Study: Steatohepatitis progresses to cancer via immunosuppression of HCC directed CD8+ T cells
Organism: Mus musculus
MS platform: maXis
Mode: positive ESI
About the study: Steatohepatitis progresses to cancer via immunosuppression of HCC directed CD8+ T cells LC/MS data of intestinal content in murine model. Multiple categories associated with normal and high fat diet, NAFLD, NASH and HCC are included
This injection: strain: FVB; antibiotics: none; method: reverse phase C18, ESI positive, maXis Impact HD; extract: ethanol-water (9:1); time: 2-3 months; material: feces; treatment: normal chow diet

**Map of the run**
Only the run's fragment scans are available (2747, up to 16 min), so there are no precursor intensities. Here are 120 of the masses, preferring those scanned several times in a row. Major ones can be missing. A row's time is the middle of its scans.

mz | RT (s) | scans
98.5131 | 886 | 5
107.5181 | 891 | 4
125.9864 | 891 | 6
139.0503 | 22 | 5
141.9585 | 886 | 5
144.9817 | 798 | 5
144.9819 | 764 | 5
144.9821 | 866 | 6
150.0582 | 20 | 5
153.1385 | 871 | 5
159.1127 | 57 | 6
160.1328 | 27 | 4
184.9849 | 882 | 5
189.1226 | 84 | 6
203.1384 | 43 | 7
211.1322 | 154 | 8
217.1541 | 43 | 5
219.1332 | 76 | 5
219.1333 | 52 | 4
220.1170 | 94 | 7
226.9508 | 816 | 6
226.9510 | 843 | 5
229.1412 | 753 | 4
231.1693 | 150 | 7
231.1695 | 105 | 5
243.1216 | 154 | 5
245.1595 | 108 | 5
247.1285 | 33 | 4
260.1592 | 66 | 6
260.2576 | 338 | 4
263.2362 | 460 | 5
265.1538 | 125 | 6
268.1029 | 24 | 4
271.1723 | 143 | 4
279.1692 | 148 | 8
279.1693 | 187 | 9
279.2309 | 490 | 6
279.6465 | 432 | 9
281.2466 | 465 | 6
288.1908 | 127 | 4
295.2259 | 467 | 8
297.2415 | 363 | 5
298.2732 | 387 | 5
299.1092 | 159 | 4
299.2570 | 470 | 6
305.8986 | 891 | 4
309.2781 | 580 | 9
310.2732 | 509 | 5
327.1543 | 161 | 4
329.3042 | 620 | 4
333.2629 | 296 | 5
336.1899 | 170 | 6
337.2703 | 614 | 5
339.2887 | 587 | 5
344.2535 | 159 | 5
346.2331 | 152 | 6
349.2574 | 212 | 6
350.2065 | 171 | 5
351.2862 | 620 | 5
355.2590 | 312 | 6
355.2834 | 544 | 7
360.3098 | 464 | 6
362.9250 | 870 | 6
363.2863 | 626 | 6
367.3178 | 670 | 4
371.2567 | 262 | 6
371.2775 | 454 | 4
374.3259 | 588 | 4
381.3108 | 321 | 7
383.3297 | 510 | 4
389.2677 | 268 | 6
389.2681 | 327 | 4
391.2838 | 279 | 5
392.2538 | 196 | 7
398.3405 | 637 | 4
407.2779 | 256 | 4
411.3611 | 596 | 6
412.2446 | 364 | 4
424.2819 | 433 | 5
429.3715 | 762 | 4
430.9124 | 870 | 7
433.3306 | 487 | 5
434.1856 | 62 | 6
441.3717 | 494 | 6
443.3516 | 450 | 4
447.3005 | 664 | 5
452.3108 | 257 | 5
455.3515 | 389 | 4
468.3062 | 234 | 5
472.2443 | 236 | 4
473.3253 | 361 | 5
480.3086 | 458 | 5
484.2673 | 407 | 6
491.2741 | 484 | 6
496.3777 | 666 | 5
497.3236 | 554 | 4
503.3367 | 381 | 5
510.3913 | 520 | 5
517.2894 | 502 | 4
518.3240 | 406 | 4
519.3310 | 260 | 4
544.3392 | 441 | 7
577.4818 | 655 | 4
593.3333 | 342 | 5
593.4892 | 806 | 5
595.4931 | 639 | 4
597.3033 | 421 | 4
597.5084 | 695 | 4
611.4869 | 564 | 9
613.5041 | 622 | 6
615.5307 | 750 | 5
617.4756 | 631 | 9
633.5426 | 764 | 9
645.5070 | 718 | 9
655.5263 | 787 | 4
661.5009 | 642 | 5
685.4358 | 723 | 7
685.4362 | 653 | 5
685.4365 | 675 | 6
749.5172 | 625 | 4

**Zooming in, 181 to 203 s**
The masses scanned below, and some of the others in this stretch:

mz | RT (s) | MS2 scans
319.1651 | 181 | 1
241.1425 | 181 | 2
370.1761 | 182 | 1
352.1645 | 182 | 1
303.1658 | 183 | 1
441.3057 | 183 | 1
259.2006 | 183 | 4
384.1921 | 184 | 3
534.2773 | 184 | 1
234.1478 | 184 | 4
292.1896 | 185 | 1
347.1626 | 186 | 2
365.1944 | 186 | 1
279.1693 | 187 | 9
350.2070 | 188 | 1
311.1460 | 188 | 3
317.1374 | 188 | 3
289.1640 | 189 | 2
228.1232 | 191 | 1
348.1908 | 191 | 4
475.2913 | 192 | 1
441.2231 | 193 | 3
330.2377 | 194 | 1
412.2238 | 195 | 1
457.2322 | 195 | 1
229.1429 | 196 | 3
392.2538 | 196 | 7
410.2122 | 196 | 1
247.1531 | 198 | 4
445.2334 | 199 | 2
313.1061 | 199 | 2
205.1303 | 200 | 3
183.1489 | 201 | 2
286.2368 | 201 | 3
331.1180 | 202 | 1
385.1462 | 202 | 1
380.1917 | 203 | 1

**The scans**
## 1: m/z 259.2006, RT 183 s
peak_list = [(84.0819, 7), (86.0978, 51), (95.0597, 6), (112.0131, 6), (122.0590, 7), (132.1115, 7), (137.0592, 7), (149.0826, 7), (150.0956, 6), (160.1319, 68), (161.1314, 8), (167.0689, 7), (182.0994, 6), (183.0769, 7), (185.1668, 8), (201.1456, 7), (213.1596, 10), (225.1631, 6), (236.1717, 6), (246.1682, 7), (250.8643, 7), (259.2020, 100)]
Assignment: Ion formula C13H27N2O3+; adduct and structure open. This scan alone may not settle the call.

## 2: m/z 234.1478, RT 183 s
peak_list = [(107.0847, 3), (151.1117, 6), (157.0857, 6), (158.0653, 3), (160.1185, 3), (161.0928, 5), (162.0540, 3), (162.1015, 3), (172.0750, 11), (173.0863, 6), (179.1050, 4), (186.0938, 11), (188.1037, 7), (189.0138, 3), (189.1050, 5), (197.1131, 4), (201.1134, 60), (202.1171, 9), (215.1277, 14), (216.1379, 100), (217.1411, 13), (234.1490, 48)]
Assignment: Ion formula C14H20NO2+; adduct and structure open. This scan alone may not settle the call.
Assigned peaks:
m/z 151.1117 C10H15O+ (loss of C4H5NO)
m/z 172.0750 C11H10NO+
m/z 216.1379 C14H18NO+ (loss of H2O)
m/z 234.1490 precursor

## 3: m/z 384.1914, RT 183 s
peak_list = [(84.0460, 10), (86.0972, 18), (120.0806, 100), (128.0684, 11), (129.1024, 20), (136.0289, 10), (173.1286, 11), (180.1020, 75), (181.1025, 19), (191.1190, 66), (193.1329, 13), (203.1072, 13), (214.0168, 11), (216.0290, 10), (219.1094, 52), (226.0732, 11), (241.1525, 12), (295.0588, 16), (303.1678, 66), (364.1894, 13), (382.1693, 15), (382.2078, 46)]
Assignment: C21H26N3O4+; most likely C21H25N3O4 as [M+H]+. No structure assigned.

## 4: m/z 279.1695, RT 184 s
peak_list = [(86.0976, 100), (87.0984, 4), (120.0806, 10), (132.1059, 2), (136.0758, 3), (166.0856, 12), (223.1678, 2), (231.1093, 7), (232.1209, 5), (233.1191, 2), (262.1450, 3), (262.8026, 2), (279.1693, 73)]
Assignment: Tentative composition C15H23N2O3+.

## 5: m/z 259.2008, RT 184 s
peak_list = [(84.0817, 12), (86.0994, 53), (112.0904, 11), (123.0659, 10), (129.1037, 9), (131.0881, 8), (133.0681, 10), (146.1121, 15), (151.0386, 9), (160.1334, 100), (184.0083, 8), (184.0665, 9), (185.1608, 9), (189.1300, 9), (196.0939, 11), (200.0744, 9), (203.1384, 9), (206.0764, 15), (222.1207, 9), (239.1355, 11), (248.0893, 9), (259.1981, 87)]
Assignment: Low-mass fragments fit 160.1334 C8H18NO2+. No confident formula. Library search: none.

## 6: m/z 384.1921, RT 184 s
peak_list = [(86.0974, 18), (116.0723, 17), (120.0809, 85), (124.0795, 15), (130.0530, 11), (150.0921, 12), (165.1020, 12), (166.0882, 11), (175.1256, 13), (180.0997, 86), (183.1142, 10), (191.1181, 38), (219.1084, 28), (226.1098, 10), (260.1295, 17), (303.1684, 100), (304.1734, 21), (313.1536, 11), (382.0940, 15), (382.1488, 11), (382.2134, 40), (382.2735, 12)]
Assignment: Tentative composition C21H26N3O4+. This scan alone may not settle the call.

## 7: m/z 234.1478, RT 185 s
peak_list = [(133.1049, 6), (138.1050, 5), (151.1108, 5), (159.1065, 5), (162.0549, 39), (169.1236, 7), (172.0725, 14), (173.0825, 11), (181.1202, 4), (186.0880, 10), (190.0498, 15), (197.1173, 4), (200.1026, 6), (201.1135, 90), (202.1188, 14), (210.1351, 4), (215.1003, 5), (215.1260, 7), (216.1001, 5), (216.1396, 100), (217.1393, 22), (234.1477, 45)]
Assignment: Ion formula C14H20NO2+; adduct and structure open. This scan alone may not settle the call.

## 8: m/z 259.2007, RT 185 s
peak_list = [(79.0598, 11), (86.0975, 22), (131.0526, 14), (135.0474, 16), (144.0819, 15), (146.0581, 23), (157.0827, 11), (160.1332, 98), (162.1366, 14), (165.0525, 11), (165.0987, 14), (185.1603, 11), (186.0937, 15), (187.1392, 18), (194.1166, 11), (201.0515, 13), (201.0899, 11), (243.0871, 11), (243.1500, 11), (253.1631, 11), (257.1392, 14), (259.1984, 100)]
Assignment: Low-mass fragments fit 160.1332 C8H18NO2+. No confident formula. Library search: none.

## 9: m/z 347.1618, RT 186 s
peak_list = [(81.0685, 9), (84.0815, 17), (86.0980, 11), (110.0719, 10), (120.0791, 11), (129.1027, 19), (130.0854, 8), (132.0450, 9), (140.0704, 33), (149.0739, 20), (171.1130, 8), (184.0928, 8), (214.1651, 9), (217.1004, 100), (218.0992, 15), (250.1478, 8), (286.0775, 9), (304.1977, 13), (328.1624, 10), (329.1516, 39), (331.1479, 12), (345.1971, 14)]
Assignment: Precursor loses H2O to 329.1516. Low-mass fragments fit 171.1130 C8H15N2O2+, 129.1027 C6H13N2O+, 84.0815 C5H10N+. Candidate ion formulas, none certain: C15H27N2O5S+ 0.09. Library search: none.

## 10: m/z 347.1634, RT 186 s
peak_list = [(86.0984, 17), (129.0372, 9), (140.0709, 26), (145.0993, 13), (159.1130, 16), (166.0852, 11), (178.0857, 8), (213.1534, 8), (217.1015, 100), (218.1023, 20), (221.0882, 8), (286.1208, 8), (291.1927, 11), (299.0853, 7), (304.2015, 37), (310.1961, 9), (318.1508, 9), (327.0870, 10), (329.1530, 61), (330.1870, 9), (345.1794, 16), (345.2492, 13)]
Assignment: Precursor loses H2O to 329.1530. Low-mass fragments fit 159.1130 C7H15N2O2+, 140.0709 C7H10NO2+. No confident formula. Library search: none.

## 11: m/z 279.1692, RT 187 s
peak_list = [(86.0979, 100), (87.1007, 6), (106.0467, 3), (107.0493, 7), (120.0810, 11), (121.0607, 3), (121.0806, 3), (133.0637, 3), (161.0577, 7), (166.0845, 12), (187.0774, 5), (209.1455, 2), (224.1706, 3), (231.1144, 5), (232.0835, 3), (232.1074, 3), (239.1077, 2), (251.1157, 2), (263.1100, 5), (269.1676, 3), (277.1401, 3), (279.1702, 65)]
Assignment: Ion formula C15H23N2O3+; adduct and structure open. This scan alone may not settle the call.

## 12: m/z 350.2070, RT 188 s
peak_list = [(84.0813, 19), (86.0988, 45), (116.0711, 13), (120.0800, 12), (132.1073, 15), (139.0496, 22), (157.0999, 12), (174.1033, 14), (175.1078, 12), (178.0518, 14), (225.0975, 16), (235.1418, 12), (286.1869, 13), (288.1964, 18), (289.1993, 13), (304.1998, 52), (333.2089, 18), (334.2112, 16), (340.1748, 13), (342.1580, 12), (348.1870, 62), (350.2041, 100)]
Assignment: Low-mass fragments fit 139.0496 C6H7N2O2+, 120.0800 C8H10N+, 116.0711 C5H10NO2+, 84.0813 C5H10N+. No confident formula. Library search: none.

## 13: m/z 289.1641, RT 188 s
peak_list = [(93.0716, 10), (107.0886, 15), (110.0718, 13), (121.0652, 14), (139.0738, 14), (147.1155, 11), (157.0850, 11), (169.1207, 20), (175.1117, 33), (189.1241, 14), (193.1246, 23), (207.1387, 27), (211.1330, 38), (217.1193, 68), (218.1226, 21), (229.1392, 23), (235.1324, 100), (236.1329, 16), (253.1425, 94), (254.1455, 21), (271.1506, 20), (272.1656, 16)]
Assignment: C14H25O6+; most likely C14H24O6 as [M+H]+. No structure assigned.
Assigned peaks:
m/z 121.0652 C8H9O+
m/z 157.0850 C8H13O3+ (loss of C6H12O3)
m/z 175.1117 C12H15O+
m/z 207.1387 C13H19O2+
m/z 211.1330 C12H19O3+ (loss of C2H6O3)
m/z 235.1324 C14H19O3+ (loss of 3 H2O)
m/z 253.1425 C14H21O4+ (loss of 2 H2O)

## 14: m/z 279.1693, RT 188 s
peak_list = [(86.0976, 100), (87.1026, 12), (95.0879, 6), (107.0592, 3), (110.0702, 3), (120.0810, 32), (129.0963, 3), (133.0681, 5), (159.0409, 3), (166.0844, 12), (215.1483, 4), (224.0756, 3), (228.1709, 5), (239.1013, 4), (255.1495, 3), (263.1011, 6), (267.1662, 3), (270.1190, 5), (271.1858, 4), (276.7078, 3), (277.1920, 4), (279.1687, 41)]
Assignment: C15H23N2O3+; most likely C15H22N2O3 as [M+H]+. No structure assigned.

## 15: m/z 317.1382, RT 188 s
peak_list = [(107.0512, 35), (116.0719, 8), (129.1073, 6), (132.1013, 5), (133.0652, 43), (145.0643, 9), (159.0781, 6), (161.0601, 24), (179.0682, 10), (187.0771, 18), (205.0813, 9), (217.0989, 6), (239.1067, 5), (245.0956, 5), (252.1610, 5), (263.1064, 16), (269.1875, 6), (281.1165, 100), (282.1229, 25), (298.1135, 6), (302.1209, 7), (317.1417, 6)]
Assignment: Tentative composition C18H21O5+. This scan alone may not settle the call.
Assigned peaks:
m/z 133.0652 C9H9O+ (loss of C9H12O4)
m/z 145.0643 C10H9O+ (loss of C8H12O4)
m/z 161.0601 C10H9O2+ (loss of C8H12O3)
m/z 239.1067 C16H15O2+ (loss of C2H6O3)
m/z 245.0956 C18H13O+
m/z 263.1064 C18H15O2+ (loss of 3 H2O)
m/z 281.1165 C18H17O3+ (loss of 2 H2O)
m/z 317.1417 precursor

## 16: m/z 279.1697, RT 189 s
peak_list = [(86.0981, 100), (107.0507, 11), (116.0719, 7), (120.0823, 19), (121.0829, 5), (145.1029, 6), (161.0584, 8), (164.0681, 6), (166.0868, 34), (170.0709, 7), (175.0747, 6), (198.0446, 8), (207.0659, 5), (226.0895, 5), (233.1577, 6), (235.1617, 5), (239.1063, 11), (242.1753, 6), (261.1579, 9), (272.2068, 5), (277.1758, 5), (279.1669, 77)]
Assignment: Low-mass fragments fit 166.0868 C9H12NO2+. No confident formula. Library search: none.

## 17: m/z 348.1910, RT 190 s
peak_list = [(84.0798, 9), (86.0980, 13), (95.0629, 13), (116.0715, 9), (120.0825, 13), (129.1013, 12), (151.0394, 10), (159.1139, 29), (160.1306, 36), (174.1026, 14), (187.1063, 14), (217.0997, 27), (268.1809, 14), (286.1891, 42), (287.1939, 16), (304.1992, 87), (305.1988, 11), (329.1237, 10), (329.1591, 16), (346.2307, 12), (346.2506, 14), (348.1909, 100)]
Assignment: Tentative composition C18H26N3O4+. This ion alone may not settle the call.

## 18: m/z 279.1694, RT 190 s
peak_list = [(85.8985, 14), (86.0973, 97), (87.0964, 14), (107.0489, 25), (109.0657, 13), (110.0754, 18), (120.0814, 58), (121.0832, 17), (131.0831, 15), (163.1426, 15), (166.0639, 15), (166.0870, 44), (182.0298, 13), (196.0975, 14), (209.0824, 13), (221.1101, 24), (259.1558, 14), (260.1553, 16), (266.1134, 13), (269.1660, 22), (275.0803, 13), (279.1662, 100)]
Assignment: Low-mass fragments fit 166.0870 C9H12NO2+, 120.0814 C8H10N+. No confident formula. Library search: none.

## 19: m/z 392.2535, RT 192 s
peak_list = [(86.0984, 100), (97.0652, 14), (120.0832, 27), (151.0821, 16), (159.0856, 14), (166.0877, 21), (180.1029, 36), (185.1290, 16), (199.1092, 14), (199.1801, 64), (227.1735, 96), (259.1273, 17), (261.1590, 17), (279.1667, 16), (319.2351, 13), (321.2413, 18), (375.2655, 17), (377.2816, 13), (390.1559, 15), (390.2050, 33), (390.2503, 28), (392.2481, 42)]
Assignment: Ion formula C21H34N3O4+; adduct and structure open.

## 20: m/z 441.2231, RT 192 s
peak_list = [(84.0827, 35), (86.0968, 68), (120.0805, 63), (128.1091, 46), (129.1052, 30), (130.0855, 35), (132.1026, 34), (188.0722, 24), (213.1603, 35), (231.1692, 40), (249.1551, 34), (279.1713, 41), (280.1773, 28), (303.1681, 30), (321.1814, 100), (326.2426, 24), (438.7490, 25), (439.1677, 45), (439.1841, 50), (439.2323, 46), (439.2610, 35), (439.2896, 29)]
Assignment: Precursor loses C6H10O5 to 279.1713. Low-mass fragments fit 132.1026 C6H14NO2+, 120.0805 C8H10N+, 86.0968 C5H12N+. No confident formula. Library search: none.

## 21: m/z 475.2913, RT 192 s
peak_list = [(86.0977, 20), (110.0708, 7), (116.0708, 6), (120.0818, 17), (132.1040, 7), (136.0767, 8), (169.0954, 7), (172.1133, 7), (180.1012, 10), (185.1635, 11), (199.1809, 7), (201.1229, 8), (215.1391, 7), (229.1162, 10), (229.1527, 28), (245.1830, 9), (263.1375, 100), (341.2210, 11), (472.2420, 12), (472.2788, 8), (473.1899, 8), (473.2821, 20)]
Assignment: Tentative composition C25H39N4O5+. This scan alone may not settle the call.

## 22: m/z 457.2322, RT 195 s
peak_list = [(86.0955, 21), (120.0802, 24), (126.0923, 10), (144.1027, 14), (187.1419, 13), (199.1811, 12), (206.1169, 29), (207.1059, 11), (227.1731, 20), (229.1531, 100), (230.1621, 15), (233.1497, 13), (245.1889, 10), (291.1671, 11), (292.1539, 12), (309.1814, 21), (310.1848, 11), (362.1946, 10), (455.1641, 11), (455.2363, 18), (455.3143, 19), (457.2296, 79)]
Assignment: Low-mass fragments fit 120.0802 C8H10N+. No confident formula. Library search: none.

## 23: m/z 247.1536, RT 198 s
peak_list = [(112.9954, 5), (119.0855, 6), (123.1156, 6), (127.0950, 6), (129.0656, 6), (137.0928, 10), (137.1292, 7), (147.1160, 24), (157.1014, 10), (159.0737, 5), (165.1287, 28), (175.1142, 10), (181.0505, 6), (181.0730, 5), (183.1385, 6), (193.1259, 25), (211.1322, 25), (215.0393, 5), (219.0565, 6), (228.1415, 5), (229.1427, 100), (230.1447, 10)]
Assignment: Ion formula C12H23O5+; adduct and structure open. This ion alone may not settle the call.
Assigned peaks:
m/z 119.0855 C9H11+
m/z 147.1160 C11H15+
m/z 157.1014 C12H13+
m/z 183.1385 C11H19O2+ (loss of CH2O2 + H2O)
m/z 211.1322 C12H19O3+ (loss of 2 H2O)
m/z 229.1427 C12H21O4+ (loss of H2O)

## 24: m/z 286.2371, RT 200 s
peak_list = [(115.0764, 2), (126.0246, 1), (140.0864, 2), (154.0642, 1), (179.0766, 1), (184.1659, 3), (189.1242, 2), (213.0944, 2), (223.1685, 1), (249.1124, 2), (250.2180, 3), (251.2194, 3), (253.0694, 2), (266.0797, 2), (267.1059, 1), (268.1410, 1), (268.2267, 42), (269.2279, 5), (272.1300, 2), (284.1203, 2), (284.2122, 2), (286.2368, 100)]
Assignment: Ion formula C16H32NO3+; adduct and structure open.
Assigned peaks:
m/z 268.2267 C16H30NO2+ (loss of H2O)
m/z 286.2368 precursor

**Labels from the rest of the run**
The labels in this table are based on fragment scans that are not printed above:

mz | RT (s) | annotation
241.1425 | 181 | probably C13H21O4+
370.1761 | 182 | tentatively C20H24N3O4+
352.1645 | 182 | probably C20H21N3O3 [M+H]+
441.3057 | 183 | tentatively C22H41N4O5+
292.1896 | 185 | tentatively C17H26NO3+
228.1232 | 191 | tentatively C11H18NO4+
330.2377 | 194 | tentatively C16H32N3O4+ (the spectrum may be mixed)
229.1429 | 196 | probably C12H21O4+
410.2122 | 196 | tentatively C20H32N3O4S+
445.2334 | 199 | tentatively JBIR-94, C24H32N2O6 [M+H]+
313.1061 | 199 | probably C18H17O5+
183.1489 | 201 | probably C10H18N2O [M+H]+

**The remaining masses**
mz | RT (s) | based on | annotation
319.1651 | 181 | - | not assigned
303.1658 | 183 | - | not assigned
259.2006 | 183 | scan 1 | probably C13H27N2O3+
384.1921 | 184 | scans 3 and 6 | probably C21H25N3O4 [M+H]+
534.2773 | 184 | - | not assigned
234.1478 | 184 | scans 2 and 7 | probably C14H20NO2+
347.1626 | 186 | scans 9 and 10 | not assigned
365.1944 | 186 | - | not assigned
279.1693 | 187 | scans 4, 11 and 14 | probably C15H22N2O3 [M+H]+
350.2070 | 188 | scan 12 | not assigned
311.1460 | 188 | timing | probably [M+Na]+ of the molecule that gives 289.1640 (C14H24O6)
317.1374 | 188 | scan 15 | tentatively C18H21O5+
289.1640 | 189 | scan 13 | probably C14H24O6 [M+H]+
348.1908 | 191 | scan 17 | tentatively C18H26N3O4+
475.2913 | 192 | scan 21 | tentatively C25H39N4O5+
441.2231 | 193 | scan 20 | not assigned
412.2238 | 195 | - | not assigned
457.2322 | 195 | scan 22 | not assigned
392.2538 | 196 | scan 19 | probably C21H34N3O4+
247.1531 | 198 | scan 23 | probably C12H23O5+
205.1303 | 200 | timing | probably [M+Na]+ of the molecule that gives 183.1489 (C10H18N2O)
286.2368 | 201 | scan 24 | C16H32NO3+
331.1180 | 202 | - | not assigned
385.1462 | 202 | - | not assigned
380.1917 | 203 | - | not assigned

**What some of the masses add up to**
- At 189 s, 2 masses probably come from one molecule, C14H24O6: 289.1640 [M+H]+ and 311.1460 [M+Na]+.
- At 201 s, 2 masses probably come from one molecule, C10H18N2O: 183.1489 [M+H]+ and 205.1303 [M+Na]+.